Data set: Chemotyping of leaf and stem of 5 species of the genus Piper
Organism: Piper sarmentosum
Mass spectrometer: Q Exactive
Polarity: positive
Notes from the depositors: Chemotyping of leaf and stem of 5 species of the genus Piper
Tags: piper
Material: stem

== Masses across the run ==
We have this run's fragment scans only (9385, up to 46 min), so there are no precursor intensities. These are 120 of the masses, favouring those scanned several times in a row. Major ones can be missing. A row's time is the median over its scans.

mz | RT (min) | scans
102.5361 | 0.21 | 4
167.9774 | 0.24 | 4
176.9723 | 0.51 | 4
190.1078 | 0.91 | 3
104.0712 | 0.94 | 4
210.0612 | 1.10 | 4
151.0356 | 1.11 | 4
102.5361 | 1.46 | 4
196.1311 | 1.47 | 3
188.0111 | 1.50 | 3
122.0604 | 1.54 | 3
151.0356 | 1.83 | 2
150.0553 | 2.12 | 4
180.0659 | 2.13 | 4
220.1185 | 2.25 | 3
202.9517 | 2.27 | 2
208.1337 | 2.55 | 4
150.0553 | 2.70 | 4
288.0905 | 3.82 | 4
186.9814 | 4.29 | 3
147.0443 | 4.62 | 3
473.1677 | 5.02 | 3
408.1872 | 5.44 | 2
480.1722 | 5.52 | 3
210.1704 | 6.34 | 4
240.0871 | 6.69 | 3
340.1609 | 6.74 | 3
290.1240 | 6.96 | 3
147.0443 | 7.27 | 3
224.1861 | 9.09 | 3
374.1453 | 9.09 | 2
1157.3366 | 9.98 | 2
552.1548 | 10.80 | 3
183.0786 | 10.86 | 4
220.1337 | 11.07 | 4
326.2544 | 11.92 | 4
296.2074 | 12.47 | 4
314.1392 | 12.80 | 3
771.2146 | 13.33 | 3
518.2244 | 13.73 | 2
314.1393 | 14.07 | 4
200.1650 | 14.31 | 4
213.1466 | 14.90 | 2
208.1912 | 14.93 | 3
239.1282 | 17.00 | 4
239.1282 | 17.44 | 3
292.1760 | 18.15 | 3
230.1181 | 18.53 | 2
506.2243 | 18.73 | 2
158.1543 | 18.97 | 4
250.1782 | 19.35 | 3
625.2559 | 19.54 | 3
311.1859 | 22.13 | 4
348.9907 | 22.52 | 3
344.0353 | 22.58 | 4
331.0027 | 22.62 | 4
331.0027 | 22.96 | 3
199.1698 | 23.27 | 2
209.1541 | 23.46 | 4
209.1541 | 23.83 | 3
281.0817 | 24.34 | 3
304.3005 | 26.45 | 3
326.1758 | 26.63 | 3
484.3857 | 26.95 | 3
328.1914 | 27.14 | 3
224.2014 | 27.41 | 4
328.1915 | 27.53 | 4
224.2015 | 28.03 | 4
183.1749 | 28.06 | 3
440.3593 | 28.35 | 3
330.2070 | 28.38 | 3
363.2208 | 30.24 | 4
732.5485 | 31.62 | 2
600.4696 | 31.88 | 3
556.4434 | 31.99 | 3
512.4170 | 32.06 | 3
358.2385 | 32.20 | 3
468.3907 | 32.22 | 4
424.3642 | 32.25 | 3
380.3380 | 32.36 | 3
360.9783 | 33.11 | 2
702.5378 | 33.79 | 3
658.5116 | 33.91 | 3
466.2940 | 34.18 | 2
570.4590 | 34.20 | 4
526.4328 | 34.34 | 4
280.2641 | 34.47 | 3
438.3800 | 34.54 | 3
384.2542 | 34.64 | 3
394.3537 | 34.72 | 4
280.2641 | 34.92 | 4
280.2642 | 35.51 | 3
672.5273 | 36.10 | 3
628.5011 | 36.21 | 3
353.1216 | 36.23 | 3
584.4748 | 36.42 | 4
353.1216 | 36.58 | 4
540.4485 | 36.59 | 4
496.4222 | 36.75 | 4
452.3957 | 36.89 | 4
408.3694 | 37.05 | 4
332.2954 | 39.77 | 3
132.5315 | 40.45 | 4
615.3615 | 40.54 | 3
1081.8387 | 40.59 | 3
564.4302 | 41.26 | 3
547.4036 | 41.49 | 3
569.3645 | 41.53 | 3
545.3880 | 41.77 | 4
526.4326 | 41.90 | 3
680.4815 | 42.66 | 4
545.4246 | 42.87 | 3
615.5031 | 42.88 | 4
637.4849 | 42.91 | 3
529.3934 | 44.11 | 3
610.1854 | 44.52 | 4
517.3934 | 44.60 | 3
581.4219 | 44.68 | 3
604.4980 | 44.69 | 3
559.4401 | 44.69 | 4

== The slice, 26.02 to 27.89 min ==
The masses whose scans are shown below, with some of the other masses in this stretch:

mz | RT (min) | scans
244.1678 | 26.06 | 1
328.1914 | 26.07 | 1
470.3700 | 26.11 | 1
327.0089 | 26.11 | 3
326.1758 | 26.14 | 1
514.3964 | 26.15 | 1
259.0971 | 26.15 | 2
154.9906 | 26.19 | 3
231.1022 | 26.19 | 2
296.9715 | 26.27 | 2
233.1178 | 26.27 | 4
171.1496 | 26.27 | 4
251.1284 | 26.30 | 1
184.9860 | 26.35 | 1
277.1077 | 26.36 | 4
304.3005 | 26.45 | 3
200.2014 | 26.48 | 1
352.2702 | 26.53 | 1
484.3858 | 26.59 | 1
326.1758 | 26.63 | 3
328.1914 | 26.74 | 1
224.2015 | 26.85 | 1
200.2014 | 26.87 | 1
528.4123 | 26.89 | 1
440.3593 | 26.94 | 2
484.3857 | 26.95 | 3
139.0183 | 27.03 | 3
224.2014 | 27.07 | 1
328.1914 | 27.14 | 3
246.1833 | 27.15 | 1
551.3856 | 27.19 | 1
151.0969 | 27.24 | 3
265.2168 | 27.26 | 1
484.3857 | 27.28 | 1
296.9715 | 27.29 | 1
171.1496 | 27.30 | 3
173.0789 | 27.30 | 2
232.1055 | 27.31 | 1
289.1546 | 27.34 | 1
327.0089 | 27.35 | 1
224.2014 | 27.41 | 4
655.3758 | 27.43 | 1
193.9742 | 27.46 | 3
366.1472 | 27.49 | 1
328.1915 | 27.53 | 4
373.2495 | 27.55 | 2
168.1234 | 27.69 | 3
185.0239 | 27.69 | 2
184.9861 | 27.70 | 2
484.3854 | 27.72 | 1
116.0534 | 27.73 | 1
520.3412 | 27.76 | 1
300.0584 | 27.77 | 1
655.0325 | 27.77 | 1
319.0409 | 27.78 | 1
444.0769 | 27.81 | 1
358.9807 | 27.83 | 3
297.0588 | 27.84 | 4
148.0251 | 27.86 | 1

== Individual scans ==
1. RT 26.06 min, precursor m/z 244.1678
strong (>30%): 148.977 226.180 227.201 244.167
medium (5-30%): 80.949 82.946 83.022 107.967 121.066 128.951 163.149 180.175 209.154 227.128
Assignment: Composition C14H23NNaO+; not identified further. This ion alone may not settle the call. Some main peaks are unassigned, so the spectrum may be mixed.

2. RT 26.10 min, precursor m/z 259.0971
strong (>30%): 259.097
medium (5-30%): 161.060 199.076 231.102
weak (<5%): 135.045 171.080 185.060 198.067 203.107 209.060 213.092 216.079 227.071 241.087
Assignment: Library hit: Yangonin; C15H14O4; [M+H]+; COc1ccc(C=Cc2cc(OC)cc(=O)o2)cc1. Class: Phenylpropanoids and polyketides > Kavalactones.
Fragment ions:
  135.045 C8H7O2+
  161.060 C10H9O2+ loss of C5H6O2
  171.080 C12H11O+ loss of C3H4O3
  185.060 C12H9O2+ loss of C3H6O2
  199.076 C13H11O2+ loss of C2H4O2
  203.107 C13H15O2+ loss of C2O2
  209.060 C14H9O2+
  213.092 C14H13O2+ loss of CH2O2
  216.079 C13H12O3+•
  227.071 C14H11O3+ loss of CH4O
  231.102 C14H15O3+ loss of CO
  241.087 C15H13O3+ loss of H2O
  259.097 precursor

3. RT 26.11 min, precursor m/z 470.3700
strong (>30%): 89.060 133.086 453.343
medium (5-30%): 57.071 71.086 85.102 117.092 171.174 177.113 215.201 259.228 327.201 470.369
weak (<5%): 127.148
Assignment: Tentatively CCCCCCCCCOCCOCCOCCOCCOCCOCCOCCO (C23H48O8, [M+NH4]+).
Structure candidates for C23H48O8 [M+NH4]+, most likely first:
  0.61 CCCCCCCCCOCCOCCOCCOCCOCCOCCOCCO
  0.39 not listed
Fragment ions:
  57.071 C4H9+
  71.086 C5H11+
  85.102 C6H13+
  89.060 C4H9O2+
  117.092 C6H13O2+
  127.148 C9H19+
  133.086 C6H13O3+
  171.174 C11H23O+
  177.113 C8H17O4+
  215.201 C13H27O2+
  327.201 C14H31O8+
  453.343 C23H49O8+ loss of NH3
  470.369 precursor

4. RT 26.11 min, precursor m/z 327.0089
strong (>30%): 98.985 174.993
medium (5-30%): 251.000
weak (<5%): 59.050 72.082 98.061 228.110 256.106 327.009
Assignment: Best ion formula, uncertain: C9H19Cl3O4P+.

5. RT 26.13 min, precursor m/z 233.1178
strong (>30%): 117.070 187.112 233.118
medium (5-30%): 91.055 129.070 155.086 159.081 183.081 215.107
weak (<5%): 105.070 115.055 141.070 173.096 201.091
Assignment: Level 2: Dihydrokavain | C14H16O3 | [M+H]+ | COC1=CC(=O)OC(CCc2ccccc2)C1.
Fragment ions:
  91.055 C7H7+ benzyl/tropylium
  105.070 C8H9+ (*CCc1ccccc1)
  115.055 C9H7+
  117.070 C9H9+
  129.070 C10H9+
  141.070 C11H9+ loss of C3H8O3
  155.086 C12H11+ loss of C2H6O3
  159.081 C11H11O+ loss of C3H6O2
  173.096 C12H13O+ loss of C2H4O2
  183.081 C13H11O+
  187.112 C13H15O+ loss of CH2O2
  201.091 C13H13O2+ loss of CH4O
  215.107 C14H15O2+ loss of H2O
  233.118 precursor

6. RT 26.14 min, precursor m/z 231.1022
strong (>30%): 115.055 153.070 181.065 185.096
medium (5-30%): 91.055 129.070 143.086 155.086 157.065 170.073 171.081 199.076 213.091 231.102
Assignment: Level 2: Kawain | C14H14O3 | [M+H]+ | COC1=CC(=O)OC(C=Cc2ccccc2)C1 Stereochemistry is not determined.
Fragment ions:
  91.055 C7H7+ benzyl/tropylium
  115.055 C9H7+
  129.070 C10H9+
  143.086 C11H11+ loss of C3H4O3
  153.070 C12H9+ loss of C2H6O3
  155.086 C12H11+ loss of C2H4O3
  157.065 C11H9O+ loss of C3H6O2
  171.081 C12H11O+ loss of C2H4O2
  181.065 C13H9O+
  185.096 C13H13O+ loss of CH2O2
  199.076 C13H11O2+ loss of CH4O
  213.091 C14H13O2+ loss of H2O
  231.102 precursor

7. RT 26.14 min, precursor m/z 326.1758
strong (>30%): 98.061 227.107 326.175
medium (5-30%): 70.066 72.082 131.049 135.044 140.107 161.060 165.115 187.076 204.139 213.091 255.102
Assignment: Tentatively O=C(C=CC=CCCC=Cc1ccc2c(c1)OCO2)N1CCCC1 or a related isomer (C20H23NO3, [M+H]+). Likely class: Benzodioxoles.
Structure candidates for C20H23NO3 [M+H]+, most likely first:
  0.30 O=C(C=CC=CCCC=Cc1ccc2c(c1)OCO2)N1CCCC1
  0.70 not listed
Fragment ions:
  70.066 C4H8N+
  72.082 C4H10N+
  98.061 C5H8NO+
  131.049 C9H7O+
  135.044 C8H7O2+
  140.107 C8H14NO+
  161.060 C10H9O2+
  165.115 C10H15NO+•
  187.076 C12H11O2+
  204.139 C13H18NO+
  213.091 C14H13O2+
  227.107 C15H15O2+ loss of C5H9NO
  255.102 C16H15O3+ loss of C4H9N
  326.175 precursor

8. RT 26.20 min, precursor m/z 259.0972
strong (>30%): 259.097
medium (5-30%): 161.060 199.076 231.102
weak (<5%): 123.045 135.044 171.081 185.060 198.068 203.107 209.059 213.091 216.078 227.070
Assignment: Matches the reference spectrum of Yangonin. Formula C15H14O4, ion [M+H]+, structure COc1ccc(C=Cc2cc(OC)cc(=O)o2)cc1.
Fragment ions:
  123.045 C7H7O2+
  135.044 C8H7O2+
  161.060 C10H9O2+ loss of C5H6O2
  171.081 C12H11O+ loss of C3H4O3
  185.060 C12H9O2+ loss of C3H6O2
  199.076 C13H11O2+ loss of C2H4O2
  203.107 C13H15O2+ loss of C2O2
  209.059 C14H9O2+
  213.091 C14H13O2+ loss of CH2O2
  216.078 C13H12O3+•
  227.070 C14H11O3+ loss of CH4O
  231.102 C14H15O3+ loss of CO
  259.097 precursor

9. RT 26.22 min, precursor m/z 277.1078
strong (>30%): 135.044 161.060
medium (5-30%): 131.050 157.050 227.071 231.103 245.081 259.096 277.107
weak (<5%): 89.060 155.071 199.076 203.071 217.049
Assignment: 7,8-dihydromethysticin, C15H16O5, [M+H]+, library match (level 2). SMILES COC1=CC(=O)OC(CCc2ccc3c(c2)OCO3)C1. Belongs to Phenylpropanoids and polyketides / Kavalactones.
Fragment ions:
  131.050 C9H7O+
  135.044 C8H7O2+ methylenedioxybenzyl or methoxybenzoyl
  155.071 C8H11O3+ (*CCC1CC(OC)=CC(=O)O1)
  161.060 C10H9O2+
  199.076 C13H11O2+ loss of C2H6O3
  203.071 C12H11O3+ loss of C3H6O2
  217.049 C12H9O4+ loss of C3H8O
  227.071 C14H11O3+
  231.103 C14H15O3+ loss of CH2O2
  245.081 C14H13O4+ loss of CH4O
  259.096 C15H15O4+ loss of H2O
  277.107 precursor

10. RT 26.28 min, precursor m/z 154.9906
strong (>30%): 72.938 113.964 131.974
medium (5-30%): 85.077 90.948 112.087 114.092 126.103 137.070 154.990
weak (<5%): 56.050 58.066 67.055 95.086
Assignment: Reads as iron adduct ion (FeC4H7N2O+).

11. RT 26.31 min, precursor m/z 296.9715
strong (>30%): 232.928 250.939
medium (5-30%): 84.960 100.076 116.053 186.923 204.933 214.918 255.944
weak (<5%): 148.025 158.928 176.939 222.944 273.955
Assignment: Likely inorganic or metal-containing ion.

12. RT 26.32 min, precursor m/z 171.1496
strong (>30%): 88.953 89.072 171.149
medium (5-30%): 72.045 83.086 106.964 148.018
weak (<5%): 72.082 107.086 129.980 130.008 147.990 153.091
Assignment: Tentatively 3-Cyclohexyl-1,1-dimethylurea, CN(C)C(=O)NC1CCCCC1 (C9H18N2O, [M+H]+).
Structure candidates for C9H18N2O [M+H]+, most likely first:
  0.52 3-Cyclohexyl-1,1-dimethylurea, CN(C)C(=O)NC1CCCCC1
  0.48 not listed
Fragment ions:
  72.045 C3H6NO+ loss of C6H13N
  72.082 C4H10N+ loss of C5H9NO
  83.086 C6H11+ loss of C3H8N2O
  89.072 C3H9N2O+ loss of C6H10
  171.149 precursor

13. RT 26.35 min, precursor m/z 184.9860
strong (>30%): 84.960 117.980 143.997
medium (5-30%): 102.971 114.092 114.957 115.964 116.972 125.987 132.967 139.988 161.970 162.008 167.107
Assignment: Likely inorganic or metal-containing ion.

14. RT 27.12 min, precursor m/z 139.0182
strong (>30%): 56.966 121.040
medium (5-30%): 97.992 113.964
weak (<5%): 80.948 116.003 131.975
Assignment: Reads as calcium adduct ion (CaC4H7N2O+).

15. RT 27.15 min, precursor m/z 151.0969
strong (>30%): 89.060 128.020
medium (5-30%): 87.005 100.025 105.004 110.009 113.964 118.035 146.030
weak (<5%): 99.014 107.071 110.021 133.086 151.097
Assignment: [M+H]+ of C6H14O4, probably Triethylene glycol, OCCOCCOCCO. Likely class: Organooxygen compounds.
Structure candidates for C6H14O4 [M+H]+, most likely first:
  0.79 Triethylene glycol, OCCOCCOCCO
  0.21 not listed
Fragment ions:
  89.060 C4H9O2+ (*CCOCCO)
  151.097 precursor

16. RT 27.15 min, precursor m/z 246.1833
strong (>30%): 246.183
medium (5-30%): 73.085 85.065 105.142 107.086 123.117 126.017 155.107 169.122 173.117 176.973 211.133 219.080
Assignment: Composition C14H25NNaO+; not identified further. This ion alone may not settle the call.

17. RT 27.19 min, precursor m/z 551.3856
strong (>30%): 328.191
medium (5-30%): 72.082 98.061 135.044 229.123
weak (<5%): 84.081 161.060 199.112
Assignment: Tentative formulas, best first: C34H51N2O4+ 0.72. Assuming C34H51N2O4+: fragment formulas: 328.191 C20H26NO3+, 229.123 C15H17O2+, 135.044 C8H7O2+, 98.061 C5H8NO+, 72.082 C4H10N+.

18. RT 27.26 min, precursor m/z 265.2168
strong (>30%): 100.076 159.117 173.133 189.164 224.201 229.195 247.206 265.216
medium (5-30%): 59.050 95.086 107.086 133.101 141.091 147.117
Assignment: Composition C17H29O2+; not identified further.

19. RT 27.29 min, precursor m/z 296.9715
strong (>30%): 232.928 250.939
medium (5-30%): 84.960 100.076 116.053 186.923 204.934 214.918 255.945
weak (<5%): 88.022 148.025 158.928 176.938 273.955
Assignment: Likely inorganic or metal-containing ion.

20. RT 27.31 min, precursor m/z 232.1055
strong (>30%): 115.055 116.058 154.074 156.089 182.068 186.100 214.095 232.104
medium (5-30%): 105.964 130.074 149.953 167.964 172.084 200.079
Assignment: Composition C14H15O3+; not identified further. The selected precursor is its M+1 isotope peak.

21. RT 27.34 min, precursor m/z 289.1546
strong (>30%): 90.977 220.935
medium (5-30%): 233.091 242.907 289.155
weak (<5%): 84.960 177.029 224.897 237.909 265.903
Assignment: Best ion formula, uncertain: C12H27NaO4P+. Some main peaks are unassigned, so the spectrum may be mixed.

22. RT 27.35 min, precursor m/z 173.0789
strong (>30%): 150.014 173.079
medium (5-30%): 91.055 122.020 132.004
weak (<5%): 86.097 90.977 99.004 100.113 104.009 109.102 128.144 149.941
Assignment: Composition C6H14NaO4+; not identified further. This ion alone may not settle the call. Some main peaks are unassigned, so the spectrum may be mixed.

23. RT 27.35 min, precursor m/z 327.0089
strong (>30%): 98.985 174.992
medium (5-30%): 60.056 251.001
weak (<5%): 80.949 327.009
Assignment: Best ion formula, uncertain: C9H19Cl3O4P+.

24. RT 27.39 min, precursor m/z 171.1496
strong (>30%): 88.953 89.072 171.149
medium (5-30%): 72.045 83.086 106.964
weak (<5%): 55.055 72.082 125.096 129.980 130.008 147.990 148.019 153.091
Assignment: Tentatively 3-Cyclohexyl-1,1-dimethylurea, CN(C)C(=O)NC1CCCCC1 (C9H18N2O, [M+H]+).
Structure candidates for C9H18N2O [M+H]+, most likely first:
  0.52 3-Cyclohexyl-1,1-dimethylurea, CN(C)C(=O)NC1CCCCC1
  0.48 not listed
Fragment ions:
  72.045 C3H6NO+ loss of C6H13N
  72.082 C4H10N+ loss of C5H9NO
  83.086 C6H11+ loss of C3H8N2O
  89.072 C3H9N2O+ loss of C6H10
  171.149 precursor

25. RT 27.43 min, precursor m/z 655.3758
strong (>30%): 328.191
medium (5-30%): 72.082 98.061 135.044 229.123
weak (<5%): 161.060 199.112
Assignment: Likely formula C20H25NO3 ([2M+H]+, ion C40H51N2O6+). This ion alone may not settle the call.
Fragment ions:
  72.082 C4H10N+
  98.061 C5H8NO+
  135.044 C8H7O2+
  229.123 C15H17O2+
  328.191 C20H26NO3+

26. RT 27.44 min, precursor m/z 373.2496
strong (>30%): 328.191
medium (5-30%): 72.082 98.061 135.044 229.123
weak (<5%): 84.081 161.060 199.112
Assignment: Likely formula C22H32N2O3 ([M+H]+, ion C22H33N2O3+).
Fragment ions:
  72.082 C4H10N+
  98.061 C5H8NO+
  135.044 C8H7O2+
  229.123 C15H17O2+
  328.191 C20H26NO3+ loss of C2H7N

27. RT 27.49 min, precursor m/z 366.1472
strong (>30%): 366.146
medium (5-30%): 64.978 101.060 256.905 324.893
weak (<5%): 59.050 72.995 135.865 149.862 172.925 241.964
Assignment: Comes out with scan 25, and the two masses fit one molecule, C20H25NO3, as [2M+H]+ there and [M+K]+ here. That would make the ion C20H25KNO3+.
Fragment ions:
  59.050 C3H7O+
  64.978 C2H2K+
  101.060 C5H9O2+
  366.146 precursor

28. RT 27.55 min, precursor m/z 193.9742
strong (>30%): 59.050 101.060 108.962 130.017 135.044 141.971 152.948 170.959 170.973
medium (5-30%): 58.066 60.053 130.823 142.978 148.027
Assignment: No confident match or formula.

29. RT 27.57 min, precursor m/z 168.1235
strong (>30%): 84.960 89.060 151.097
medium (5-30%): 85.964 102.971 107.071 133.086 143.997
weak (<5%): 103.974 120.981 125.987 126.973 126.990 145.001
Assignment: Likely formula C6H14O4 ([M+NH4]+, ion C6H18NO4+). Likely class: Organooxygen compounds.
Structure candidates for C6H14O4 [M+NH4]+, most likely first:
  0.53 Triethylene glycol, OCCOCCOCCO
  0.47 not listed
Fragment ions:
  89.060 C4H9O2+
  107.071 C4H11O3+ loss of C2H7NO
  133.086 C6H13O3+ loss of H2O + NH3
  151.097 C6H15O4+ loss of NH3

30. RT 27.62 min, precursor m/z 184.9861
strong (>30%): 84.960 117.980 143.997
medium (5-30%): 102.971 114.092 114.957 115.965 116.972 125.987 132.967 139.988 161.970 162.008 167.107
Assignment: Likely inorganic or metal-containing ion.

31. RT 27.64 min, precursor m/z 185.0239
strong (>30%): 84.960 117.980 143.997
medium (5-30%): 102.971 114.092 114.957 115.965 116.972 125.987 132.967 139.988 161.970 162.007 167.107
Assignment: Likely inorganic or metal-containing ion.

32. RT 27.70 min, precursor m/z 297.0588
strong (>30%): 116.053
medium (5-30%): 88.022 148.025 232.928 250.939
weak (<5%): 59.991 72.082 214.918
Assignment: Best ion formula, uncertain: C9H17N2O5S2+. This scan alone may not settle the call.
Fragment ions:
  88.022 C3H6NS+
  116.053 C5H10NS+

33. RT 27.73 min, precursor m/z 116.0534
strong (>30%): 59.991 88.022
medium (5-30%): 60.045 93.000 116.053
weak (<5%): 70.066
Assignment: Tentatively Butyl isothiocyanate, CCCCN=C=S (C5H9NS, [M+H]+).
Structure candidates for C5H9NS [M+H]+, most likely first:
  0.57 Butyl isothiocyanate, CCCCN=C=S
  0.07 2-isothiocyanatobutane, CCC(C)N=C=S
  0.03 Isobutyl isothiocyanate, CC(C)CN=C=S
  0.33 not listed
Fragment ions:
  59.991 CH2NS+ loss of C4H8
  88.022 C3H6NS+ loss of C2H4
  116.053 precursor

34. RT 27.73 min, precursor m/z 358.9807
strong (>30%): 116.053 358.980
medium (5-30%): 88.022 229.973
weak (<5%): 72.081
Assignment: Reads as aluminium adduct ion (AlC15H8O7S+).

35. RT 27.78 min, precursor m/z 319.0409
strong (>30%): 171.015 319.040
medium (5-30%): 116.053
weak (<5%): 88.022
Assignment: Best ion formula, uncertain: C9H16N2NaO5S2+. This ion alone may not settle the call.
Fragment ions:
  88.022 C3H6NS+
  116.053 C5H10NS+
  171.015 C4H11O3S2+
  319.040 precursor

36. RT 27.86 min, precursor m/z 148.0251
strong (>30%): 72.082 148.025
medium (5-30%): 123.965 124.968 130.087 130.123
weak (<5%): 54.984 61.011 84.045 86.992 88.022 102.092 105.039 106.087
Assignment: Not annotated.

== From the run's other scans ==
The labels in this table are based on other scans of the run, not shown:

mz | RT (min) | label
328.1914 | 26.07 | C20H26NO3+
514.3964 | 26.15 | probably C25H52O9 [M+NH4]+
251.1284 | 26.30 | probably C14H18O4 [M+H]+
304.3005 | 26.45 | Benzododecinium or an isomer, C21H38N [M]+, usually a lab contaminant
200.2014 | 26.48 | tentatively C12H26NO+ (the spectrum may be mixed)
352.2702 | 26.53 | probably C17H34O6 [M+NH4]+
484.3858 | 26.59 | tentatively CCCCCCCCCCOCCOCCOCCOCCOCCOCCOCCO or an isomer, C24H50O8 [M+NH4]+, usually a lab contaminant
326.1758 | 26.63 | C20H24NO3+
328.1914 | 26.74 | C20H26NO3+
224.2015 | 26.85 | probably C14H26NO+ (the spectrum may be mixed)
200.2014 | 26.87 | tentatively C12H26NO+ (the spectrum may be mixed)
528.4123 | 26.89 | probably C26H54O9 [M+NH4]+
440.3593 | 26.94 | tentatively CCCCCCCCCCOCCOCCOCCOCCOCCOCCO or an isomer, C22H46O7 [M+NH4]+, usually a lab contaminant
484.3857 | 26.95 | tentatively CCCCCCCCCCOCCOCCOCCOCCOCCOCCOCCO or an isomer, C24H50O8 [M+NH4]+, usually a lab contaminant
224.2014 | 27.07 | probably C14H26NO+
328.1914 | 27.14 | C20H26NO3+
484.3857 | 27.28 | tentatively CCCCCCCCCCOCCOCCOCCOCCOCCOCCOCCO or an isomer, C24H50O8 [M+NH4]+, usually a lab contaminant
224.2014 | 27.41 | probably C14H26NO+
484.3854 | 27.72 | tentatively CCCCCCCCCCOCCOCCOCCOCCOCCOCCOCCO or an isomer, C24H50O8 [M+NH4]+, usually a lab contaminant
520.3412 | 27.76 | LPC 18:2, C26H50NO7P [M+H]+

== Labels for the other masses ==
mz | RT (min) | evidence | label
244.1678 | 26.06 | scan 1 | probably C14H23NNaO+ (the spectrum may be mixed)
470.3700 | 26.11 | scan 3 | tentatively CCCCCCCCCOCCOCCOCCOCCOCCOCCOCCO, C23H48O8 [M+NH4]+, usually a lab contaminant
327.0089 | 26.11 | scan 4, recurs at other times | tentatively C9H19Cl3O4P+ (perhaps background, or a peak's tail)
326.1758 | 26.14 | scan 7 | tentatively O=C(C=CC=CCCC=Cc1ccc2c(c1)OCO2)N1CCCC1 or an isomer, C20H23NO3 [M+H]+
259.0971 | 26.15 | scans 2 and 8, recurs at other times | putatively Yangonin, C15H14O4 [M+H]+ (perhaps background, or a peak's tail)
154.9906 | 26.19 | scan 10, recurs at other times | probably an iron adduct ion (perhaps background, or a peak's tail)
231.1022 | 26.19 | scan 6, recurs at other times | putatively Kawain, C14H14O3 [M+H]+ (perhaps background, or a peak's tail)
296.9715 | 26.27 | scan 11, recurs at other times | probably an inorganic or metal-containing ion (perhaps background, or a peak's tail)
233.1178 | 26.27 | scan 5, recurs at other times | putatively Dihydrokavain, C14H16O3 [M+H]+ (perhaps background, or a peak's tail)
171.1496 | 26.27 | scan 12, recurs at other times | tentatively 3-Cyclohexyl-1,1-dimethylurea, C9H18N2O [M+H]+ (perhaps background, or a peak's tail)
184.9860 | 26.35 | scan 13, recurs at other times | probably an inorganic or metal-containing ion (perhaps background, or a peak's tail)
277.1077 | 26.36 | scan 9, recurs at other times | putatively 7,8-dihydromethysticin, C15H16O5 [M+H]+ (perhaps background, or a peak's tail)
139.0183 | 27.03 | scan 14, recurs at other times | probably a calcium adduct ion (perhaps background, or a peak's tail)
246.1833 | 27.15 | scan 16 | probably C14H25NNaO+
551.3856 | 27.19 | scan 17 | unknown
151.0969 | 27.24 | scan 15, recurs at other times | likely Triethylene glycol, C6H14O4 [M+H]+, usually a lab contaminant (perhaps background, or a peak's tail)
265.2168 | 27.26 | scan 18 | probably C17H29O2+
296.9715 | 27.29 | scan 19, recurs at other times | probably an inorganic or metal-containing ion (perhaps background, or a peak's tail)
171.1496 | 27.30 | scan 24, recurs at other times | tentatively 3-Cyclohexyl-1,1-dimethylurea, C9H18N2O [M+H]+ (perhaps background, or a peak's tail)
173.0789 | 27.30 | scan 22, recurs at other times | probably C6H14NaO4+ (the spectrum may be mixed) (perhaps background, or a peak's tail)
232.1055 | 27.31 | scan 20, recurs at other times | perhaps an isotope peak of C14H15O3+ (perhaps background, or a peak's tail)
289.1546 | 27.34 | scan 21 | tentatively C12H27NaO4P+ (the spectrum may be mixed)
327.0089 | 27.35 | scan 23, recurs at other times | tentatively C9H19Cl3O4P+ (perhaps background, or a peak's tail)
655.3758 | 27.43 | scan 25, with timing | probably [2M+H]+ of the molecule that gives 366.1472 (C20H25NO3)
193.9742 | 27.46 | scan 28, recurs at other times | unknown (perhaps background, or a peak's tail)
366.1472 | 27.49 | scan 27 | probably C20H25NO3 [M+K]+
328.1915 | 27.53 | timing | probably [M+H]+ of the molecule that gives 366.1472 (C20H25NO3)
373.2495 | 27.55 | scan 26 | probably C22H32N2O3 [M+H]+
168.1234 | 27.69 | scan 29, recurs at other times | probably C6H14O4 [M+NH4]+ (perhaps background, or a peak's tail)
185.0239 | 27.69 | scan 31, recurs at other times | probably an inorganic or metal-containing ion (perhaps background, or a peak's tail)
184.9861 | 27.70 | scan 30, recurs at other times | probably an inorganic or metal-containing ion (perhaps background, or a peak's tail)
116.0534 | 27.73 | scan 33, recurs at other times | tentatively Butyl isothiocyanate, C5H9NS [M+H]+ (perhaps background, or a peak's tail)
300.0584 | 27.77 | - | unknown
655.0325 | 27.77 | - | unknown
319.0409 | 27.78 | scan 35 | tentatively C9H16N2NaO5S2+
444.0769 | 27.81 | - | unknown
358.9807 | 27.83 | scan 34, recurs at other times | probably an aluminium adduct ion (perhaps background, or a peak's tail)
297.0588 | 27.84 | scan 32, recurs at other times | tentatively C9H17N2O5S2+ (perhaps background, or a peak's tail)
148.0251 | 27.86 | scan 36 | unknown

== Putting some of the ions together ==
- At 27.49 min, 3 masses probably come from one molecule, C20H25NO3: 366.1472 [M+K]+, 328.1915 [M+H]+ and 655.3758 [2M+H]+.